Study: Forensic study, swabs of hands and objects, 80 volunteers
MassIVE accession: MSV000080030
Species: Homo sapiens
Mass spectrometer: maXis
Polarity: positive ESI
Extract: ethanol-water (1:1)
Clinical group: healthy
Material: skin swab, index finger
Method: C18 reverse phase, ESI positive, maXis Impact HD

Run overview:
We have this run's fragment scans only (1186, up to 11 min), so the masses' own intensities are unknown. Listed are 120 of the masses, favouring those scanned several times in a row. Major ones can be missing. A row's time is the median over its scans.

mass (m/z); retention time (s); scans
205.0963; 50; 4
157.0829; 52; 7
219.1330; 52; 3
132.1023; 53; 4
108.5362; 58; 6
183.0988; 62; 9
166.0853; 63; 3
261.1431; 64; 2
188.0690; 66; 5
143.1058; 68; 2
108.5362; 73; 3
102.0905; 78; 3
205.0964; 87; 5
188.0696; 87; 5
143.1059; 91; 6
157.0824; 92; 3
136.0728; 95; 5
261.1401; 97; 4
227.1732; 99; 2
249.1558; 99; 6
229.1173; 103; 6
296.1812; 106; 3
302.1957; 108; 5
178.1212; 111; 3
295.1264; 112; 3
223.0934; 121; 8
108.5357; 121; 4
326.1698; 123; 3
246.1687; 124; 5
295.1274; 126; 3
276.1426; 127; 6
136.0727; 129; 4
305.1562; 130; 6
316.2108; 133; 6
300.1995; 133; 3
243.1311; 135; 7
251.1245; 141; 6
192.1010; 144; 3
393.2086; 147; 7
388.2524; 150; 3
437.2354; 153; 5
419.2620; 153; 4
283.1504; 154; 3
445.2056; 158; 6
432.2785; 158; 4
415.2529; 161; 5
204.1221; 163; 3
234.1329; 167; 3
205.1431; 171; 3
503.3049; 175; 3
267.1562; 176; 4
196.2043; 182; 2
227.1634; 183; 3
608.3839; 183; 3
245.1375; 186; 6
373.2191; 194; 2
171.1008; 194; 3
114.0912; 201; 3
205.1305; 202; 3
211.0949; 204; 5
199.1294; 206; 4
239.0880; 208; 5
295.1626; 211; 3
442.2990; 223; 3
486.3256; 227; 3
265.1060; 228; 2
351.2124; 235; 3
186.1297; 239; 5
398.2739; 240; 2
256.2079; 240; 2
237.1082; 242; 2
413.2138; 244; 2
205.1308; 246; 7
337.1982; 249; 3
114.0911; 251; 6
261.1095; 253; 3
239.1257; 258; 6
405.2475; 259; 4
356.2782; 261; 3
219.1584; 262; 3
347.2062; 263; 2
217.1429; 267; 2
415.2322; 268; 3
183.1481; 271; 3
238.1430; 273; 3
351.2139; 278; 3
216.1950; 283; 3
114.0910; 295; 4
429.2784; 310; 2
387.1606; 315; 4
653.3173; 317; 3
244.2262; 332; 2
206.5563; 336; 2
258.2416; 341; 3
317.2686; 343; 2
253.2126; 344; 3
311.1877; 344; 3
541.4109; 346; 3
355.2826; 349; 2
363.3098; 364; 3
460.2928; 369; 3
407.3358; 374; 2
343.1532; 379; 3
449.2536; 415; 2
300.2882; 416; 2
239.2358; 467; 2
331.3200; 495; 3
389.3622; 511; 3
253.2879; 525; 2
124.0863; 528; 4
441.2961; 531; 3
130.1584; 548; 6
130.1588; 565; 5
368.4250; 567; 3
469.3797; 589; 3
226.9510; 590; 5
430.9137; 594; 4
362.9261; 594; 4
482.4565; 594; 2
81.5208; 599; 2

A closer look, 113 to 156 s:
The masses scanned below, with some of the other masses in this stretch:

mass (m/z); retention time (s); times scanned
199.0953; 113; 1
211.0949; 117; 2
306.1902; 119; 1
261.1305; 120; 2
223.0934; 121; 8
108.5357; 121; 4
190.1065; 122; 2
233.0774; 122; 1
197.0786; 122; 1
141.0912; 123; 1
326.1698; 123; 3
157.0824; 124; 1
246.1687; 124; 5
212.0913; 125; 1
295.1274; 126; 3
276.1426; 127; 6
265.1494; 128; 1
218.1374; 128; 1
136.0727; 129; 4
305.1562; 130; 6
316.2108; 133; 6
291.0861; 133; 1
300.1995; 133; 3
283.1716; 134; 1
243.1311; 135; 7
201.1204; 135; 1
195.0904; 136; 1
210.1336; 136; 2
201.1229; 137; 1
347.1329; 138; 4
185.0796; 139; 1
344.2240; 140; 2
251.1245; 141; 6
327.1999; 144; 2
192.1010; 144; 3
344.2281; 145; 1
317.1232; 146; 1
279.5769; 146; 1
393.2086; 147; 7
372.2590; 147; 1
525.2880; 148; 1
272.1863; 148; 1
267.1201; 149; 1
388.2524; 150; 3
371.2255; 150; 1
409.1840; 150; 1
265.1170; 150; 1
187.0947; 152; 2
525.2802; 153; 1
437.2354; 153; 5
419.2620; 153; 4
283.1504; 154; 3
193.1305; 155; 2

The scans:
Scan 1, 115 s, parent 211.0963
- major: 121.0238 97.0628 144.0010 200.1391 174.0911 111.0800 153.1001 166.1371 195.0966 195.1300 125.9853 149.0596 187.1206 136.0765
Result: Ion formula probably C11H15O4+. Some main peaks are unassigned, so the spectrum may be mixed.

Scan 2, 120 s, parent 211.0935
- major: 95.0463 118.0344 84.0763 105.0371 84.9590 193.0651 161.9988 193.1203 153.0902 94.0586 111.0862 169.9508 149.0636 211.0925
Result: Ion formula probably C9H16NaO4+. This spectrum alone may not be enough to confirm it. Some main peaks are unassigned, so the spectrum may be mixed.

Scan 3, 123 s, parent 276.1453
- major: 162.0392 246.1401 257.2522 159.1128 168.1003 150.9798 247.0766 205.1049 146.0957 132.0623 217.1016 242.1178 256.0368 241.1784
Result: By mass alone: 146.0957 C10H12N+. No confident formula. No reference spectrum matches.

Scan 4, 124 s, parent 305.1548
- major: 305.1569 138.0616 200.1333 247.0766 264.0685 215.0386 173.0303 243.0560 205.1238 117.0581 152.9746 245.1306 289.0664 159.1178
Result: Ion formula probably C12H26NaO7+. This ion alone may not settle the call. Some main peaks are unassigned, so the spectrum may be mixed.

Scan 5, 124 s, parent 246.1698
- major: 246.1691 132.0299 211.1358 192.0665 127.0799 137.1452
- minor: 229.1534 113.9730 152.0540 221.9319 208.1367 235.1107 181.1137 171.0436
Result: Ion formula probably C12H24NO4+.

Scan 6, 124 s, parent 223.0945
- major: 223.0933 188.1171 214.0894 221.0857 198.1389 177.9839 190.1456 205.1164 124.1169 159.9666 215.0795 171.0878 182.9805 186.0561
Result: Ion formula probably C10H16NaO4+. This ion alone may not settle the call. Some main peaks are unassigned, so the spectrum may be mixed.

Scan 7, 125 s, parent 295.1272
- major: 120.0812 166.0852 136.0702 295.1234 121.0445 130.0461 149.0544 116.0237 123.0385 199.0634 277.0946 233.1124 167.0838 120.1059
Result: Losses from the precursor: C5H7NO3 to 166.0852. Ion formula C14H19N2O5+; adduct and structure open. This scan alone may not settle the call.

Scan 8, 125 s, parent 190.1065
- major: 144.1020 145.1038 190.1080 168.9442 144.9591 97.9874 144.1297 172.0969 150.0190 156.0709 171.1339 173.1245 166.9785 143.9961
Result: Losses from the precursor: H2O to 172.0969, CH2O2 to 144.1020. Assigned ions: 172.0969 C8H14NO3+, 144.1020 C7H14NO2+. Ion formula C8H16NO4+; adduct and structure open. Some main peaks are unassigned, so the spectrum may be mixed.

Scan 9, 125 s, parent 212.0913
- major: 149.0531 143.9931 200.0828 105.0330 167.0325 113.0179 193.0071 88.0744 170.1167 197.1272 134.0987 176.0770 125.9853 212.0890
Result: Losses from the precursor: C2H7N to 167.0325. By mass alone: 88.0744 C4H10NO+. No confident formula. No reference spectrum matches.

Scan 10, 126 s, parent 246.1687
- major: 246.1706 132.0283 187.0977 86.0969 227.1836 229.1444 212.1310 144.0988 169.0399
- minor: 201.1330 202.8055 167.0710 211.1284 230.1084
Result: Ion formula probably C12H24NO4+.

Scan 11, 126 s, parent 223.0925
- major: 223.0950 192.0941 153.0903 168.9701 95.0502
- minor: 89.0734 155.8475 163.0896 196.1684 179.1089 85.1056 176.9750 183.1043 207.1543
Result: Ion formula probably C10H16NaO4+. This ion alone may not settle the call.

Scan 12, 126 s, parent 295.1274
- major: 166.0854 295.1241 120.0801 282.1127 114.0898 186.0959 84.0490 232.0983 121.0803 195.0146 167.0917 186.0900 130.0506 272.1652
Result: Losses from the precursor: C5H7NO3 to 166.0854. Formula candidates: C14H19N2O5+ 0.78. Top candidate: [M+H]+ of C14H18N2O5. Under C14H19N2O5+: fragments: 186.0900 C12H12NO+, 166.0854 C9H12NO2+, 120.0801 C8H10N+. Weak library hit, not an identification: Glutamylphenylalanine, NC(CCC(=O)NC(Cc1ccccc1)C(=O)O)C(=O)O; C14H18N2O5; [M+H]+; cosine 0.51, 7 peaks.

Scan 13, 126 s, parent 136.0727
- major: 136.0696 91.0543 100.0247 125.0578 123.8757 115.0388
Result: No confident formula. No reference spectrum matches.

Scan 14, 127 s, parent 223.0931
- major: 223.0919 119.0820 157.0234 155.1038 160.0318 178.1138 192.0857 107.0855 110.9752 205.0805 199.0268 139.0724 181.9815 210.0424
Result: Ion formula probably C10H16NaO4+. This ion alone may not settle the call.

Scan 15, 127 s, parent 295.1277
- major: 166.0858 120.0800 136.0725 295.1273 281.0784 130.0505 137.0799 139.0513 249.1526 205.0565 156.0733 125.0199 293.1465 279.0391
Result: Losses from the precursor: C5H7NO3 to 166.0858. C14H19N2O5+; most likely C14H18N2O5 as [M+H]+. No structure assigned.

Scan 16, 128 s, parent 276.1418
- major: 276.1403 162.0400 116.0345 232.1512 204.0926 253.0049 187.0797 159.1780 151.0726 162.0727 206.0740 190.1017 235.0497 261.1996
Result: Losses from the precursor: CO2 to 232.1512. No confident formula. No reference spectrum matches.

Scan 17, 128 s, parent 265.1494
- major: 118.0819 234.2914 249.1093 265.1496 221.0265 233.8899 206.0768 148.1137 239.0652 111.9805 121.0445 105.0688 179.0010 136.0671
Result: Losses from the precursor: C3H9N to 206.0768. No confident formula. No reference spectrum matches.

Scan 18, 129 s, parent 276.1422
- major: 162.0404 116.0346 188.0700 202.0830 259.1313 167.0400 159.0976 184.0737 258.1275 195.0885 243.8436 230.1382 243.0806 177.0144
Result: Losses from the precursor: CH2O2 to 230.1382. No confident formula. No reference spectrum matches.

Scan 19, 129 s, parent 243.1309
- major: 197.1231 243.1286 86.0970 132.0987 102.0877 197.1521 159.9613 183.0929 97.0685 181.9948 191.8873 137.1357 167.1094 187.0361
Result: By mass alone: 86.0970 C5H12N+. No confident formula. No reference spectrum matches.

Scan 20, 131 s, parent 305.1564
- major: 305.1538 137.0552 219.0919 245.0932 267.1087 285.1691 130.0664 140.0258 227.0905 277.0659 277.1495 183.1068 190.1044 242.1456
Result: Ion formula probably C12H26NaO7+. This ion alone may not settle the call.

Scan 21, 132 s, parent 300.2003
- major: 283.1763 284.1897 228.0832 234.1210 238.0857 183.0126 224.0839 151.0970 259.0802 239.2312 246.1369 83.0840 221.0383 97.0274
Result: Ion formula C12H30NO7+; adduct and structure open. This scan alone may not settle the call. Some main peaks are unassigned, so the spectrum may be mixed.

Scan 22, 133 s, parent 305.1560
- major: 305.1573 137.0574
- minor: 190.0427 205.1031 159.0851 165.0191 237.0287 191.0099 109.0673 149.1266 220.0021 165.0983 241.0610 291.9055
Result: Ion formula probably C12H26NaO7+. This ion alone may not settle the call.

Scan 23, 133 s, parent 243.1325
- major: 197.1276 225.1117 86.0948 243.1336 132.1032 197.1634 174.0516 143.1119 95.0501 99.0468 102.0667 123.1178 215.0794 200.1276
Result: Losses from the precursor: HNCO to 200.1276, CH2O2 to 197.1276. Peaks explained: 200.1276 C10H18NO3+, 197.1276 C10H17N2O2+. Ion formula probably C11H19N2O4+. Some main peaks are unassigned, so the spectrum may be mixed.

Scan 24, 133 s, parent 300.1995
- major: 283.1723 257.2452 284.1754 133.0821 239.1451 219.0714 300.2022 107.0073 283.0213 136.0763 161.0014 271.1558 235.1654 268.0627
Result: Losses from the precursor: NH3 to 283.1723. Ion formula probably C12H30NO7+. This scan alone may not settle the call. Some main peaks are unassigned, so the spectrum may be mixed.

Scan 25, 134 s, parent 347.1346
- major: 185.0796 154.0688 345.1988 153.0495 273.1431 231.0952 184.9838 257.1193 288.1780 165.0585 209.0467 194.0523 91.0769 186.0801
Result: Ion formula probably C15H23O9+. This scan alone may not settle the call. Some main peaks are unassigned, so the spectrum may be mixed.

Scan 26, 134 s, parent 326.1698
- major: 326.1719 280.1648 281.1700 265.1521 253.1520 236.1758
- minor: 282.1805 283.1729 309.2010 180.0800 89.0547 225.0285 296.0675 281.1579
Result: Losses from the precursor: CO2 to 282.1805, CH2O2 to 280.1648. Formula candidates: C15H24N3O5+ 0.11. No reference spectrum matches.

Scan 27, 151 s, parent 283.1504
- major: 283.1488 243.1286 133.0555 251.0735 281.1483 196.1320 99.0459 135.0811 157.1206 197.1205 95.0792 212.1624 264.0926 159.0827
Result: No confident formula. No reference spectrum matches.

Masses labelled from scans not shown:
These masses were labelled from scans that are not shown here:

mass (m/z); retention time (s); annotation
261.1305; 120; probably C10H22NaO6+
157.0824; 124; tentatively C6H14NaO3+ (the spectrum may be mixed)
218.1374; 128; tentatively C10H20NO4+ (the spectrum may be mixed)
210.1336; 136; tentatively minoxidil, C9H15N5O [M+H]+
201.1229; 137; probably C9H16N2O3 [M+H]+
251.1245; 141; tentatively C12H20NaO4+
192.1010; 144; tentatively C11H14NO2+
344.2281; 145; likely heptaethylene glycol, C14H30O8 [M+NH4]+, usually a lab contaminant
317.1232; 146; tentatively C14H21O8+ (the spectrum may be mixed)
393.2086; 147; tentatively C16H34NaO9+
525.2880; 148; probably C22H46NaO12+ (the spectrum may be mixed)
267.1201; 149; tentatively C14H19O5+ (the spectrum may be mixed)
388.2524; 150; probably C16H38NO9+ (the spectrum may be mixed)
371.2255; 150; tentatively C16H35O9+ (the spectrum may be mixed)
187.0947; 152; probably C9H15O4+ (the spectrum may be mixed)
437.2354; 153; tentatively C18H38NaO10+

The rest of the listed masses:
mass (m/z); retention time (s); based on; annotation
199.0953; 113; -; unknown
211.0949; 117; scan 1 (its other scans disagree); tentatively C11H15O4+ (the spectrum may be mixed)
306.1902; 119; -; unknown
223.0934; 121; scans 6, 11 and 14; tentatively C10H16NaO4+ (the spectrum may be mixed)
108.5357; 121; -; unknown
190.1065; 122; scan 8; probably C8H16NO4+ (the spectrum may be mixed)
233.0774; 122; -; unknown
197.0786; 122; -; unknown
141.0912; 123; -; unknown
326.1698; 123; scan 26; unknown
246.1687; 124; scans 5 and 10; tentatively C12H24NO4+
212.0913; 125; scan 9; unknown
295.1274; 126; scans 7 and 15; probably C14H18N2O5 [M+H]+
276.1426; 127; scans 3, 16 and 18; unknown
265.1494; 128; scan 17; unknown
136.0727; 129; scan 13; unknown
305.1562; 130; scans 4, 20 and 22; tentatively C12H26NaO7+ (the spectrum may be mixed)
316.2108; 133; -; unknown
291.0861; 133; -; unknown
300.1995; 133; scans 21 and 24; probably C12H30NO7+ (the spectrum may be mixed)
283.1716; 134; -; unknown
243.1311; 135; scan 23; tentatively C11H19N2O4+ (the spectrum may be mixed)
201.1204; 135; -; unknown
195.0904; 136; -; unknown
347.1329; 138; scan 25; tentatively C15H23O9+ (the spectrum may be mixed)
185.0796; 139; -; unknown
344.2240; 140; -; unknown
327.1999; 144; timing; probably [M+H]+ of the molecule that gives 344.2281 (likely heptaethylene glycol), usually a lab contaminant
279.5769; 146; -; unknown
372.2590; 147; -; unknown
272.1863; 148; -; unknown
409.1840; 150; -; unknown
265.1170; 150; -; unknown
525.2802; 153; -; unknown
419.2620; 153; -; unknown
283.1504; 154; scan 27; unknown
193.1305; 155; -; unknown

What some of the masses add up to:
- At 145 s, 2 masses probably come from one molecule, likely heptaethylene glycol (C14H30O8), usually a lab contaminant: 344.2281 [M+NH4]+ and 327.1999 [M+H]+.